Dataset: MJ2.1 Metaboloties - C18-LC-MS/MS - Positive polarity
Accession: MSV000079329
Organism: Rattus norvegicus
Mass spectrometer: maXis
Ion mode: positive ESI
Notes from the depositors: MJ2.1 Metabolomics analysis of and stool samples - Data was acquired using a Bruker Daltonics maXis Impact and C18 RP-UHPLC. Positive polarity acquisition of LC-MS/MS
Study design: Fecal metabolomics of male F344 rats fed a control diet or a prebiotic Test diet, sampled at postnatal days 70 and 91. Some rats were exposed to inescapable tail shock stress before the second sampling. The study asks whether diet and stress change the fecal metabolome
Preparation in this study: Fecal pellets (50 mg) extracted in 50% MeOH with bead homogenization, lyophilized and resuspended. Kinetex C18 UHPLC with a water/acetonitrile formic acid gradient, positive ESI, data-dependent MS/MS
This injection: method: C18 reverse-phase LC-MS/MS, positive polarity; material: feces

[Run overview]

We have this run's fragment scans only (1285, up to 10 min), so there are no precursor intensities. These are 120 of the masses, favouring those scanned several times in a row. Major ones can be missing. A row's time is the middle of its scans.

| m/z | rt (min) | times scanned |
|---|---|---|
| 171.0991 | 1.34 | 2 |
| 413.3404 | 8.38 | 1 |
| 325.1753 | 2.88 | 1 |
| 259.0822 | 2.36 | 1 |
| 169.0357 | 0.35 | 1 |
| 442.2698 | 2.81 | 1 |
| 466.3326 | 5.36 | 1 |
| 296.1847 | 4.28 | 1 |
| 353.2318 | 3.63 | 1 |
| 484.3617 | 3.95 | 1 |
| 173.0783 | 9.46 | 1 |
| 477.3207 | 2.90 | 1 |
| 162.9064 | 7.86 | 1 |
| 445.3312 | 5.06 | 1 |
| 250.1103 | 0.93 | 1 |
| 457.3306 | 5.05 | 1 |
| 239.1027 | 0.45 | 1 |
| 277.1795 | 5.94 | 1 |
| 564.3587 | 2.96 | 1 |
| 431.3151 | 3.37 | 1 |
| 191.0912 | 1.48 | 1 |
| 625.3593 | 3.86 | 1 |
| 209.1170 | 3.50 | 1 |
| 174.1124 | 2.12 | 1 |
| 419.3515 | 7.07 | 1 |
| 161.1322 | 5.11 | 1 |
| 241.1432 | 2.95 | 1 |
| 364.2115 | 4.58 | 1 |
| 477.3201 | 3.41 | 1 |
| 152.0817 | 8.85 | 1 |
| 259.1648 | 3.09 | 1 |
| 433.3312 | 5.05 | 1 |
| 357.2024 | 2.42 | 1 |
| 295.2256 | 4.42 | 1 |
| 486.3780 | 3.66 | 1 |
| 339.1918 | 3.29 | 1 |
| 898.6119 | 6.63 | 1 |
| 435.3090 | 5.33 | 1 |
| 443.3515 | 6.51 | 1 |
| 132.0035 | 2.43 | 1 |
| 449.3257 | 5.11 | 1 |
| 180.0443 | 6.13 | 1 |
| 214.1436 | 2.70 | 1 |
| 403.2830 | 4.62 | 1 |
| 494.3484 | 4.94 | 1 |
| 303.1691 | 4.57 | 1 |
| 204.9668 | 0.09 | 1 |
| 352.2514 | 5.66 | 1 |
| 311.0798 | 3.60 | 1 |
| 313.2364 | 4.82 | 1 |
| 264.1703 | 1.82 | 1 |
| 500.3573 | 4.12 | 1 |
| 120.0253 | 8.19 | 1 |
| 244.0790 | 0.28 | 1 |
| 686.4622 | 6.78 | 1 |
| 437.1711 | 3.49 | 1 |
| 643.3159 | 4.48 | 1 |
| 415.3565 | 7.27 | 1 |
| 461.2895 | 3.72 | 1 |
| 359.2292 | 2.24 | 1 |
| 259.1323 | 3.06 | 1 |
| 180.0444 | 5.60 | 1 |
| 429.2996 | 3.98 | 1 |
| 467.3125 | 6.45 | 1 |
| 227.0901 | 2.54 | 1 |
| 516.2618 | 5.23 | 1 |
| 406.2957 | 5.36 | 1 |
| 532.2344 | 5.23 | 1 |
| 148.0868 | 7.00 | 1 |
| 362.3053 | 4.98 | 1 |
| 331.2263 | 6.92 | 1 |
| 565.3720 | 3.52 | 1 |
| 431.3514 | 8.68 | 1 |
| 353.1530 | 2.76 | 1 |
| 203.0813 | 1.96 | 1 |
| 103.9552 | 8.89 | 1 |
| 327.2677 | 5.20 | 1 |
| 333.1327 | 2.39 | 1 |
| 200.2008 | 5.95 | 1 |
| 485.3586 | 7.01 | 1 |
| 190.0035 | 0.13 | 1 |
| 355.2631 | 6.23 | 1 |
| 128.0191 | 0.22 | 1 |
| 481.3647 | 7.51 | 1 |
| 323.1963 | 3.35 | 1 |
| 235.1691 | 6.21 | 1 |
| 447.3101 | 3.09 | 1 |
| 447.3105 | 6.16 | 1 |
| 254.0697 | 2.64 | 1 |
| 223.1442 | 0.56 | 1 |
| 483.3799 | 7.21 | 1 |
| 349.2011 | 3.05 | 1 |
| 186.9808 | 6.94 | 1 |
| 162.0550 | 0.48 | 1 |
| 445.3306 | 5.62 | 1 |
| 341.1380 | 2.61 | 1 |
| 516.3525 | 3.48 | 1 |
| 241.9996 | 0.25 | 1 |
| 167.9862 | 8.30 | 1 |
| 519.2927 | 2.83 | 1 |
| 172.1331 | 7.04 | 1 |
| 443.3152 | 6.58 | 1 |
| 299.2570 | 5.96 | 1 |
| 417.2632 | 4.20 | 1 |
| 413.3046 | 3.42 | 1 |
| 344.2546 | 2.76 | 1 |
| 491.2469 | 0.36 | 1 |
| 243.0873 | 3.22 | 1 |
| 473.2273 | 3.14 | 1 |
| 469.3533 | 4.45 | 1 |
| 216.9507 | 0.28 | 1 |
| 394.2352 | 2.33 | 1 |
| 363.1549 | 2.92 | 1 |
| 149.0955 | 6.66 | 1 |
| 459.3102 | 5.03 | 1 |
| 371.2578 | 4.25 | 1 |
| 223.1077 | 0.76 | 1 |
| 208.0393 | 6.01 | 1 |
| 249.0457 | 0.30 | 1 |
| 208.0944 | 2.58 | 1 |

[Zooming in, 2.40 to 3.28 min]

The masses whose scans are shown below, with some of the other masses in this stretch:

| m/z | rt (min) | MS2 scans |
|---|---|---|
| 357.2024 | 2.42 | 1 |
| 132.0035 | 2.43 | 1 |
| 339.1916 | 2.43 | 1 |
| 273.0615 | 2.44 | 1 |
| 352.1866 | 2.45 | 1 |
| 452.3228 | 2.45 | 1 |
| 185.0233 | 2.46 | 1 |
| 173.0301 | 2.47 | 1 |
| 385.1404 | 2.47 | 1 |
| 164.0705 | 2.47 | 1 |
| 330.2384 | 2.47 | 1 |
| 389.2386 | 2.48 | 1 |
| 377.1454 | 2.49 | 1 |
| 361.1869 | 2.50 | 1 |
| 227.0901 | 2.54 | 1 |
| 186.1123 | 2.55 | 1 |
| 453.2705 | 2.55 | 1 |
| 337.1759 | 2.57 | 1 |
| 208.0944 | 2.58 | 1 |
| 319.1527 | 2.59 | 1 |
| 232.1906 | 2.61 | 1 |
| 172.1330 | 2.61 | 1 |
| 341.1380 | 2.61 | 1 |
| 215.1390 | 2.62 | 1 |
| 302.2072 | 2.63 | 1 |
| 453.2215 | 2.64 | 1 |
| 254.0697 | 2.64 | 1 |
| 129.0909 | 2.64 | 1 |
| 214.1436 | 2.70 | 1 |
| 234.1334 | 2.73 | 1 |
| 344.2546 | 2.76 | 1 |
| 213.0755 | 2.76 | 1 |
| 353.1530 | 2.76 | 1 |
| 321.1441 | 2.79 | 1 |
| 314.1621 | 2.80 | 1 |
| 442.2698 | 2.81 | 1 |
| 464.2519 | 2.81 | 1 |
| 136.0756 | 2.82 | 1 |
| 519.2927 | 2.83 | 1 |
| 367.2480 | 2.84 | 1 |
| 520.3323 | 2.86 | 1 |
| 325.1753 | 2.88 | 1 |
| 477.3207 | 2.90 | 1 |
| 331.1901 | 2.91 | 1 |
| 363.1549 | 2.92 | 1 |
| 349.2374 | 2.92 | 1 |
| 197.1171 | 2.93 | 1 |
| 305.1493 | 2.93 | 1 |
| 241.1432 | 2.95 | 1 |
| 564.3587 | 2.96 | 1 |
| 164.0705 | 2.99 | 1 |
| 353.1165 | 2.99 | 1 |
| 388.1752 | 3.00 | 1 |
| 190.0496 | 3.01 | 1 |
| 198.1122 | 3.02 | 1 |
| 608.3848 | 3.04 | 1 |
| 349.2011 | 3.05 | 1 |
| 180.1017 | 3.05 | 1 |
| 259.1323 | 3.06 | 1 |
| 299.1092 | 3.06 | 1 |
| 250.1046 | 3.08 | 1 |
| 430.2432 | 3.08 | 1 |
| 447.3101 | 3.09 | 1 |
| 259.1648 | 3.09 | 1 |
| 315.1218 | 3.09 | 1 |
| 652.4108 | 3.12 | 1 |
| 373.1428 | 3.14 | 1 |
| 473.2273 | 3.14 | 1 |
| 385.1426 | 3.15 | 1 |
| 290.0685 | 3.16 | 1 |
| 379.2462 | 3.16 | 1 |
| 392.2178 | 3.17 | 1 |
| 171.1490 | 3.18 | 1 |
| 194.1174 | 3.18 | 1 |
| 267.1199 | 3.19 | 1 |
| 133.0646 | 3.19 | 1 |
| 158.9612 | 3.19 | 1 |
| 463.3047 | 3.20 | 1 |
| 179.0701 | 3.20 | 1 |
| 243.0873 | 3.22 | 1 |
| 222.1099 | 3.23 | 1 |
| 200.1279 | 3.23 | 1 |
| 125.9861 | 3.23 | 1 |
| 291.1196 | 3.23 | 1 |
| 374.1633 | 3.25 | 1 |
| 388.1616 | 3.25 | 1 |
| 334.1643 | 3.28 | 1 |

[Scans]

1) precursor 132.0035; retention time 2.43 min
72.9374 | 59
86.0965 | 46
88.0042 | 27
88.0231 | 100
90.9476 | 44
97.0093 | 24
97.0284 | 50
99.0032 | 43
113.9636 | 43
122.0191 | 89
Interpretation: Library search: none. No formula scored well.

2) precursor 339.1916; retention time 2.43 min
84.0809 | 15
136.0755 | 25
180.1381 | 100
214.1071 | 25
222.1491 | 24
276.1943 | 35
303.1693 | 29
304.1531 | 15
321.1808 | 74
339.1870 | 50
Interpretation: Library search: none. No formula scored well. Neutral losses: H2O to 321.1808. Fragments with one fitting formula: 84.0809 C5H10N+. Often a marker: 84.0809 (lysine or pipecolate immonium); isomers are possible.

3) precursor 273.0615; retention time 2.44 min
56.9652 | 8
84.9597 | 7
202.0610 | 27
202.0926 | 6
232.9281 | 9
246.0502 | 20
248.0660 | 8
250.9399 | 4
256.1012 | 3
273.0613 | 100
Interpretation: Reads as metal adduct ion.

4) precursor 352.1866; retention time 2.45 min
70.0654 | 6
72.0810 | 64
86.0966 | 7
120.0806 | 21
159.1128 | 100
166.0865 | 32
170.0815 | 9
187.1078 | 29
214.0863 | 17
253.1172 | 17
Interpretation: Tentatively Val-Ser-Phe, CC(C)C(N)C(=O)NC(CO)C(=O)NC(Cc1ccccc1)C(=O)O or a related isomer (C17H25N3O5, [M+H]+).
Peaks:
70.0654 C4H8N+
72.0810 C4H10N+
86.0966 C5H12N+
120.0806 C8H10N+
159.1128 C7H15N2O2+
166.0865 C9H12NO2+
170.0815 C8H12NO3+
187.1078 C8H15N2O3+
253.1172 C12H17N2O4+

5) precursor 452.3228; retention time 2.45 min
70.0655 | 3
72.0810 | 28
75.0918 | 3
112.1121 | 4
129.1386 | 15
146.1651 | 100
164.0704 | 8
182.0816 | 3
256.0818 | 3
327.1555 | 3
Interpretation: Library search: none. Tentative formulas, best first: C23H42N5O4+ 0.47. Fragments with one fitting formula: 146.1651 C7H20N3+, 129.1386 C7H17N2+, 72.0810 C4H10N+.

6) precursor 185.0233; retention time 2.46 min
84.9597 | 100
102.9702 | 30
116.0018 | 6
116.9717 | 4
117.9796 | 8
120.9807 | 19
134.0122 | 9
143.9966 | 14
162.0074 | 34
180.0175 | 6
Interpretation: Reads as calcium adduct ion (CaC5H9N2O3+).

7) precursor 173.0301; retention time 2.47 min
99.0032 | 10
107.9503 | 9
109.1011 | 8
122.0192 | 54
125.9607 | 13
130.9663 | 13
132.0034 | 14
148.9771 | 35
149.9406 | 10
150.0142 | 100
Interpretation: Reads as inorganic or metal-containing ion. A better scan would help confirm this.

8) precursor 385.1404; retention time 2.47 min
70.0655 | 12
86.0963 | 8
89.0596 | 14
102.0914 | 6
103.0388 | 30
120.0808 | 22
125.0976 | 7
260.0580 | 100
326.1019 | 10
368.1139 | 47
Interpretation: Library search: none. Tentative formulas, best first: C15H26N2NaO6S+ 0.65. The first would be C15H26N2O6S as [M+Na]+. Assuming C15H26N2NaO6S+: fragments: 368.1139 C15H23NNaO6S+, 326.1019 C13H21NNaO5S+, 260.0580 C10H14NO5S+, 120.0808 C8H10N+, 103.0388 C4H7O3+, 102.0914 C5H12NO+, 89.0596 C4H9O2+, 86.0963 C5H12N+, 70.0655 C4H8N+. Neutral losses: NH3 to 368.1139.

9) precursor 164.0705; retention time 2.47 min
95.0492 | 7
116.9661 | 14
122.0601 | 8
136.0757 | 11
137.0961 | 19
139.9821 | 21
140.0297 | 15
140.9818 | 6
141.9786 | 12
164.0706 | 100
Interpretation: Ion formula probably C9H10NO2+. This ion alone may not settle the call.

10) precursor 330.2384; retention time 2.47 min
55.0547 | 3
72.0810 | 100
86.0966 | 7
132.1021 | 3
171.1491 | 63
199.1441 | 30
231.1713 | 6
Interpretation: Ion C16H32N3O4+, likely [M+H]+ of C16H31N3O4; structure open.
Ranked candidates for C16H31N3O4 [M+H]+:
Val-Val-Leu, CC(C)CC(NC(=O)C(NC(=O)C(N)C(C)C)C(C)C)C(=O)O (0.29)
Val-Val-Ile, CCC(C)C(NC(=O)C(NC(=O)C(N)C(C)C)C(C)C)C(=O)O (0.18)
not listed (0.53)
Peaks:
72.0810 C4H10N+
86.0966 C5H12N+
171.1491 C9H19N2O+
199.1441 C10H19N2O2+
231.1713 C11H23N2O3+

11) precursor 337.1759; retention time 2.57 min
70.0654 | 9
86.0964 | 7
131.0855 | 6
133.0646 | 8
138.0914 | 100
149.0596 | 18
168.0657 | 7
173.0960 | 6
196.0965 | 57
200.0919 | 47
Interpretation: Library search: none. Tentative formulas, best first: C17H25N2O5+ 0.80. The first would be C17H24N2O5 as [M+H]+. Assuming C17H25N2O5+: peaks explained: 200.0919 C9H14NO4+, 196.0965 C10H14NO3+, 173.0960 C12H13O+, 168.0657 C8H10NO3+, 149.0596 C9H9O2+, 138.0914 C8H12NO+, 133.0646 C9H9O+, 131.0855 C10H11+, 86.0964 C5H12N+, 70.0654 C4H8N+.

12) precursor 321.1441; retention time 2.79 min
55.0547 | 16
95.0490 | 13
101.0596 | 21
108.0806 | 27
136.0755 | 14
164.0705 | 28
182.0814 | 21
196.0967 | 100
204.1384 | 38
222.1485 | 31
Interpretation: Ion C16H21N2O5+, likely [M+H]+ of C16H20N2O5; structure open.
Peaks:
55.0547 C4H7+
95.0490 C6H7O+
101.0596 C5H9O2+
108.0806 C7H10N+
136.0755 C8H10NO+
164.0705 C9H10NO2+
182.0814 C9H12NO3+
196.0967 C10H14NO3+
204.1384 C13H18NO+
222.1485 C13H20NO2+

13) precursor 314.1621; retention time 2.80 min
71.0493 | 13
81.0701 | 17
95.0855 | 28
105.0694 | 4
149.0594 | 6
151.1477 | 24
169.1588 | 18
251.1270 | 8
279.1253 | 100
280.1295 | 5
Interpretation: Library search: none. Tentative formulas, best first: C14H25N3O3P+ 0.14. Neutral losses: H2O + NH3 to 279.1253. Fragments with one fitting formula: 169.1588 C11H21O+, 151.1477 C11H19+, 95.0855 C7H11+, 81.0701 C6H9+, 71.0493 C4H7O+.

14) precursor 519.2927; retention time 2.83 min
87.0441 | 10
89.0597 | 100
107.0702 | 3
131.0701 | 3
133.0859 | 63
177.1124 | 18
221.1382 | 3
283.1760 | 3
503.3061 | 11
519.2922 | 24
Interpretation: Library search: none. No formula scored well. Fragments with one fitting formula: 133.0859 C6H13O3+, 89.0597 C4H9O2+, 87.0441 C4H7O2+. Often a marker: 133.0859 (polyethylene glycol unit), 89.0597 (polyethylene glycol unit); isomers are possible.

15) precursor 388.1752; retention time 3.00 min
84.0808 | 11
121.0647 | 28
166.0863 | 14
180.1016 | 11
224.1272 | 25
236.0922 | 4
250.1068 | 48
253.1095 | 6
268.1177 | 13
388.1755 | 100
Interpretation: Ion formula C21H26NO6+; adduct and structure open.
Peaks:
84.0808 C5H10N+
121.0647 C8H9O+
166.0863 C9H12NO2+
180.1016 C10H14NO2+
224.1272 C12H18NO3+
236.0922 C12H14NO4+
250.1068 C13H16NO4+
253.1095 C16H15NO2+•
268.1177 C13H18NO5+
388.1755 C21H26NO6+ (precursor)

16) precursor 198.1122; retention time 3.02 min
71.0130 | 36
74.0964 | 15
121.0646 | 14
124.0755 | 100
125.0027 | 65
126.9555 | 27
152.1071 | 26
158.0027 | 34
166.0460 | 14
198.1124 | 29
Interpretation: Ion formula C10H16NO3+; adduct and structure open.
Peaks:
71.0130 C3H3O2+
74.0964 C4H12N+
121.0646 C8H9O+
124.0755 C7H10NO+
152.1071 C9H14NO+
198.1124 C10H16NO3+ (precursor)

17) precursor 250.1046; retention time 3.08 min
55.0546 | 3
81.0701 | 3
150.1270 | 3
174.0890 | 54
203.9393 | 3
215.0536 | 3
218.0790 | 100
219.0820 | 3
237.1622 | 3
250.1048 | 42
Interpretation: Ion C11H17NNaO4+, likely [M+Na]+ of C11H17NO4; structure open.
Peaks:
174.0890 C9H13NNaO+
218.0790 C10H13NNaO3+
250.1048 C11H17NNaO4+ (precursor)

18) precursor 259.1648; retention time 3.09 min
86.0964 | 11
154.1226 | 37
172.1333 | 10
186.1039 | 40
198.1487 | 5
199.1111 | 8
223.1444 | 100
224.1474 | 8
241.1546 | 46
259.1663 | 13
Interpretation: Ion formula C12H23N2O4+; adduct and structure open.
Peaks:
86.0964 C5H12N+
154.1226 C9H16NO+
172.1333 C9H18NO2+
198.1487 C11H20NO2+
223.1444 C12H19N2O2+
241.1546 C12H21N2O3+
259.1663 C12H23N2O4+ (precursor)

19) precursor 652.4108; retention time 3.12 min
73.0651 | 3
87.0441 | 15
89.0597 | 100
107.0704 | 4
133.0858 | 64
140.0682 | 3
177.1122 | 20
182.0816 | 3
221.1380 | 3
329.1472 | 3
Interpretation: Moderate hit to HO-PEG14-OH, OCCOCCOCCOCCOCCOCCOCCOCCOCCOCCOCCOCCOCCOCCO; C28H58O15 as [M+NH4]+. The formula is firmer than the structure.
Peaks:
73.0651 C4H9O+
87.0441 C4H7O2+
89.0597 C4H9O2+
133.0858 C6H13O3+
177.1122 C8H17O4+
221.1380 C10H21O5+

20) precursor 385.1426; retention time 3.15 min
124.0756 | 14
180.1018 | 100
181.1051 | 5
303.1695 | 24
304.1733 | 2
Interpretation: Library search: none. Tentative formulas, best first: C17H25N2O6S+ 0.68. The first would be C17H24N2O6S as [M+H]+. Assuming C17H25N2O6S+: peaks explained: 303.1695 C17H23N2O3+, 180.1018 C10H14NO2+, 124.0756 C7H10NO+.

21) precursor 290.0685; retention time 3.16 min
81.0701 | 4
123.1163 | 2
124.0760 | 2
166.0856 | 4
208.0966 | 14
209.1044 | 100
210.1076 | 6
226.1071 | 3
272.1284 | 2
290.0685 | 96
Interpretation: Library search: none. Tentative formulas, best first: C11H16NO6S+ 0.60. The first would be C11H15NO6S as [M+H]+.

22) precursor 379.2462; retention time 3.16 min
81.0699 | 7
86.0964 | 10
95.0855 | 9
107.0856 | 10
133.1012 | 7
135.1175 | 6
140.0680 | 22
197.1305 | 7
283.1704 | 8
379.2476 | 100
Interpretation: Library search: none. No formula scored well. Fragments with one fitting formula: 135.1175 C10H15+, 133.1012 C10H13+, 107.0856 C8H11+, 95.0855 C7H11+, 86.0964 C5H12N+, 81.0699 C6H9+. Often a marker: 86.0964 (leucine or isoleucine immonium); isomers are possible.

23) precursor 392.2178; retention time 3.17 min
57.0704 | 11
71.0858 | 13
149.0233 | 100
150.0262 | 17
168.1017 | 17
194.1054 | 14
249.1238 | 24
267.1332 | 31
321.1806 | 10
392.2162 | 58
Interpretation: Ion formula probably C20H30N3O5+.
Peaks:
57.0704 C4H9+
71.0858 C5H11+
149.0233 C8H5O3+
168.1017 C9H14NO2+
194.1054 C10H14N2O2+•
249.1238 C13H17N2O3+
267.1332 C13H19N2O4+
321.1806 C17H25N2O4+
392.2162 C20H30N3O5+ (precursor)

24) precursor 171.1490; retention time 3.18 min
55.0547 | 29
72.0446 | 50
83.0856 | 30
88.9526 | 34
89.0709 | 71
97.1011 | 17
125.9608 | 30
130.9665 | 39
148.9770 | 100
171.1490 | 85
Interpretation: Ion formula probably C9H19N2O+.

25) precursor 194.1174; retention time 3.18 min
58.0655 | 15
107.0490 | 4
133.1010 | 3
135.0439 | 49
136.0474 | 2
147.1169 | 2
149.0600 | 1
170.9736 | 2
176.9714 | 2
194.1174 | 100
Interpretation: Tentatively (4-carboxyphenyl)methyl-trimethylazanium, C[N+](C)(C)Cc1ccc(C(=O)O)cc1 (C11H16NO2, [M]+).
Ranked candidates for C11H16NO2 [M]+:
(4-carboxyphenyl)methyl-trimethylazanium, C[N+](C)(C)Cc1ccc(C(=O)O)cc1 (0.56)
(3-carboxyphenyl)methyl-trimethylazanium, C[N+](C)(C)Cc1cccc(C(=O)O)c1 (0.06)
not listed (0.38)
Peaks:
58.0655 C3H8N+
107.0490 C7H7O+
133.1010 C10H13+
135.0439 C8H7O2+
194.1174 C11H16NO2+ (precursor)

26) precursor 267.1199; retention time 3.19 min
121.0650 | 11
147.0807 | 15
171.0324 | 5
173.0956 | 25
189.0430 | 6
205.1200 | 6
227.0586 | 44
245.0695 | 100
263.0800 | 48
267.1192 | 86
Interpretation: Ion formula C12H20NaO5+; adduct and structure open. This ion alone may not settle the call. Much of the strong signal is not assigned to this ion.

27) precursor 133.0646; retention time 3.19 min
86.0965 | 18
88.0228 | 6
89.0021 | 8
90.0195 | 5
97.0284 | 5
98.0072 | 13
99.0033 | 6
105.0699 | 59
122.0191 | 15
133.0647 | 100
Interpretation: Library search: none. No formula scored well. Neutral losses: CO to 105.0699. Fragments with one fitting formula: 105.0699 C8H9+, 86.0965 C5H12N+. Often a marker: 86.0965 (leucine or isoleucine immonium); isomers are possible.

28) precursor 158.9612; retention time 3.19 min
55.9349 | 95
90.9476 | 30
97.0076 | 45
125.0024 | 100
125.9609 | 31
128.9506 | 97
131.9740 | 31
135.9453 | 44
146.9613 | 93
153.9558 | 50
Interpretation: Reads as inorganic or metal-containing ion.

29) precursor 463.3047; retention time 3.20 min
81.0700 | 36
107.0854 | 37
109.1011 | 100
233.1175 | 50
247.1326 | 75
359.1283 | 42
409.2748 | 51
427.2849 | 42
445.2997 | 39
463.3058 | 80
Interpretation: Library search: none. No formula scored well. Neutral losses: 2 H2O to 427.2849, 3 H2O to 409.2748. Fragments with one fitting formula: 109.1011 C8H13+, 107.0854 C8H11+, 81.0700 C6H9+.

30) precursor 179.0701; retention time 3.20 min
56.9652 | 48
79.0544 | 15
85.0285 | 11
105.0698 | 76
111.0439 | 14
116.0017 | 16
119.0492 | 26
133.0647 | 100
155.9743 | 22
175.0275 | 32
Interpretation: Ion C10H11O3+, likely [M+H]+ of C10H10O3; structure open.
Peaks:
79.0544 C6H7+
85.0285 C4H5O2+
105.0698 C8H9+
111.0439 C6H7O2+
119.0492 C8H7O+
133.0647 C9H9O+

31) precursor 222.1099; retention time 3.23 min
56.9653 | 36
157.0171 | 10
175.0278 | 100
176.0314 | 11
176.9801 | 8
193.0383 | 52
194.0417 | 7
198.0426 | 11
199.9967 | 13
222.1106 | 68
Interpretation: Ion formula C10H17NNaO3+; adduct and structure open. This ion alone may not settle the call. Much of the strong signal is not assigned to this ion.

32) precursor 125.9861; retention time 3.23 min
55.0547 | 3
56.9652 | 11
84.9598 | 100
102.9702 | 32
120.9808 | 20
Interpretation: Reads as calcium adduct ion (CaC3H4NO2+).

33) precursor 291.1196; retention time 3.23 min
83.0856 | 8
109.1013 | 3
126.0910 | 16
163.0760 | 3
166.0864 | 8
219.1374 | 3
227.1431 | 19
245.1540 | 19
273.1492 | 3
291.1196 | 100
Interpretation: Ion formula probably C14H20NaO5+. A better scan would help confirm this.

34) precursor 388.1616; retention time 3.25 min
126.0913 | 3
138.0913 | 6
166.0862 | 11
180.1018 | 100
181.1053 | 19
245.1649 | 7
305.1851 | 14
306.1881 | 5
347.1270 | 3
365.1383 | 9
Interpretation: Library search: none. No formula scored well. Fragments with one fitting formula: 138.0913 C8H12NO+.

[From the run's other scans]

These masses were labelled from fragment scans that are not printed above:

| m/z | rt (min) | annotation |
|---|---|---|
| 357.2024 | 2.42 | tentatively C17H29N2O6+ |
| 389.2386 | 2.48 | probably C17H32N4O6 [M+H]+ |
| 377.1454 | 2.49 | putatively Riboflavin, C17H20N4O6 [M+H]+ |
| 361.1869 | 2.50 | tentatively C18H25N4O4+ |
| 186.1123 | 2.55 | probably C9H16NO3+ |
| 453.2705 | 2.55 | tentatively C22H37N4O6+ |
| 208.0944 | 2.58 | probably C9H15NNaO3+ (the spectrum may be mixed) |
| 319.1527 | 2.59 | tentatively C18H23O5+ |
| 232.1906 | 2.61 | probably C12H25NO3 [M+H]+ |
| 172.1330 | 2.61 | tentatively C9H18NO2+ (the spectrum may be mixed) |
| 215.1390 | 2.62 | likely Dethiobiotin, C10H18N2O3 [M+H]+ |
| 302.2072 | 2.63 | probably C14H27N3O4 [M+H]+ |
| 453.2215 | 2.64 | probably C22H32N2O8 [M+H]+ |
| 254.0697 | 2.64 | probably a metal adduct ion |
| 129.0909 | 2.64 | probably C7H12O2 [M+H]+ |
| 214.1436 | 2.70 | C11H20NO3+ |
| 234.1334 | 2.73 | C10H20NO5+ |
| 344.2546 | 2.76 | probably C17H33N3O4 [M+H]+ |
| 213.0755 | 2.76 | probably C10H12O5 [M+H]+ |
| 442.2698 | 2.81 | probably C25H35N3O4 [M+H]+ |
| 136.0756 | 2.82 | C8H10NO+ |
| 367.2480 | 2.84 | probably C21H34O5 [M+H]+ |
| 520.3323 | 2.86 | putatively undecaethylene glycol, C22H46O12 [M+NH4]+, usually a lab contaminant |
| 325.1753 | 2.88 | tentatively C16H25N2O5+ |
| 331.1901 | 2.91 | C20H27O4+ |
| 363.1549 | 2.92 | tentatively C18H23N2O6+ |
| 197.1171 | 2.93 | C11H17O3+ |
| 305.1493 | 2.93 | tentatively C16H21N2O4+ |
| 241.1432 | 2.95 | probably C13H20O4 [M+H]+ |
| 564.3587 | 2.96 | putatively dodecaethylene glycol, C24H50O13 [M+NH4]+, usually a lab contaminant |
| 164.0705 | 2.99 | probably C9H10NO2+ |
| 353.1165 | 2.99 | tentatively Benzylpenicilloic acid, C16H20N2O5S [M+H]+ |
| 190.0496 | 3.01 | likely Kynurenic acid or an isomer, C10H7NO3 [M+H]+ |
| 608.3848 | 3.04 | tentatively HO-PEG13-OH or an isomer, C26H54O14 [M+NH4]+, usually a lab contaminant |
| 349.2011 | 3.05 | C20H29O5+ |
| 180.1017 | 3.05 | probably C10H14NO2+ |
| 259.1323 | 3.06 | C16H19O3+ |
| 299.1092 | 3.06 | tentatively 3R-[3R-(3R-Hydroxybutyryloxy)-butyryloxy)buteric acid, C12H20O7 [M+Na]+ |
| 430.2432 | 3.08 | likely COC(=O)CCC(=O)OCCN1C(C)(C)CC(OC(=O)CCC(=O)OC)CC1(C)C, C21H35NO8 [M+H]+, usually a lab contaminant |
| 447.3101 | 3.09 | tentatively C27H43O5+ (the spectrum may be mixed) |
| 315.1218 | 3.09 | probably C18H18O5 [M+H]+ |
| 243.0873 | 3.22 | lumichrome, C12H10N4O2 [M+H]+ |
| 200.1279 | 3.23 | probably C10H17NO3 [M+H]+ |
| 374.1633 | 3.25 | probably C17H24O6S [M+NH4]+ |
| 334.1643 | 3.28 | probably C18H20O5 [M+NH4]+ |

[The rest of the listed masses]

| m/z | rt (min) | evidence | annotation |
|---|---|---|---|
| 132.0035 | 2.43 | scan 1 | unlabelled |
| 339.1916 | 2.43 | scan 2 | unlabelled |
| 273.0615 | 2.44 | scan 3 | probably a metal adduct ion |
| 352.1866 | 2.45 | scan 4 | tentatively Val-Ser-Phe or an isomer, C17H25N3O5 [M+H]+ |
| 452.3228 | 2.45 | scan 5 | unlabelled |
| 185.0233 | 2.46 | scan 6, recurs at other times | probably a calcium adduct ion (perhaps background, or a peak's tail) |
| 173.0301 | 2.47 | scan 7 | probably an inorganic or metal-containing ion |
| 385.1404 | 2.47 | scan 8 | unlabelled |
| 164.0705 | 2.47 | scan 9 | tentatively C9H10NO2+ |
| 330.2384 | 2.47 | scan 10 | probably C16H31N3O4 [M+H]+ |
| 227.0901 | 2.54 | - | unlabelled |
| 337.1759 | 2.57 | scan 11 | unlabelled |
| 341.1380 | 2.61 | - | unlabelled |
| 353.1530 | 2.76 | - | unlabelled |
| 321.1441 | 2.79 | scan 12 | probably C16H20N2O5 [M+H]+ |
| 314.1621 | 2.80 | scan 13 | unlabelled |
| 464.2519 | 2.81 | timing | probably [M+Na]+ of the molecule that gives 442.2698 (C25H35N3O4) |
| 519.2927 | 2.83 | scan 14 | unlabelled |
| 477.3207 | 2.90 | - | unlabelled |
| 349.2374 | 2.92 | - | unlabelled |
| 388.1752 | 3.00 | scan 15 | C21H26NO6+ |
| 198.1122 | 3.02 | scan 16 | C10H16NO3+ |
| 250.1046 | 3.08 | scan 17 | probably C11H17NO4 [M+Na]+ |
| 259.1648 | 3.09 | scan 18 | C12H23N2O4+ |
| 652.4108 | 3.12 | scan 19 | tentatively HO-PEG14-OH or an isomer, C28H58O15 [M+NH4]+, usually a lab contaminant |
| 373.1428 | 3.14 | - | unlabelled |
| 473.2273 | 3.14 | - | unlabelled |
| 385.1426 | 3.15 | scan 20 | unlabelled |
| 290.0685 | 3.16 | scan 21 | unlabelled |
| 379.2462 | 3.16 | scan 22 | unlabelled |
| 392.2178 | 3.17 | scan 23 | tentatively C20H30N3O5+ |
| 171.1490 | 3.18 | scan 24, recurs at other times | tentatively C9H19N2O+ (perhaps background, or a peak's tail) |
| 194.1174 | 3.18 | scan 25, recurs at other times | tentatively (4-carboxyphenyl)methyl-trimethylazanium, C11H16NO2 [M]+, usually a lab contaminant (perhaps background, or a peak's tail) |
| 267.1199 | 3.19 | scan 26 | probably C12H20NaO5+ (the spectrum may be mixed) |
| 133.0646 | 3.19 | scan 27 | unlabelled |
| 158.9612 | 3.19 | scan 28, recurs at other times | probably an inorganic or metal-containing ion (perhaps background, or a peak's tail) |
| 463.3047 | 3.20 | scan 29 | unlabelled |
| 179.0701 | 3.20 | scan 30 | probably C10H10O3 [M+H]+ |
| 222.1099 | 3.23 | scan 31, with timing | probably [M+Na]+ of the molecule that gives 200.1279 (C10H17NO3) |
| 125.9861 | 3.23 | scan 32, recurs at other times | probably a calcium adduct ion (perhaps background, or a peak's tail) |
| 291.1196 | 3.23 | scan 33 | tentatively C14H20NaO5+ |
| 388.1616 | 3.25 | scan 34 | unlabelled |

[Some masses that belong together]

- At 2.81 min, 2 masses probably come from one molecule, C25H35N3O4: 442.2698 [M+H]+ and 464.2519 [M+Na]+.
- At 3.23 min, 2 masses probably come from one molecule, C10H17NO3: 200.1279 [M+H]+ and 222.1099 [M+Na]+.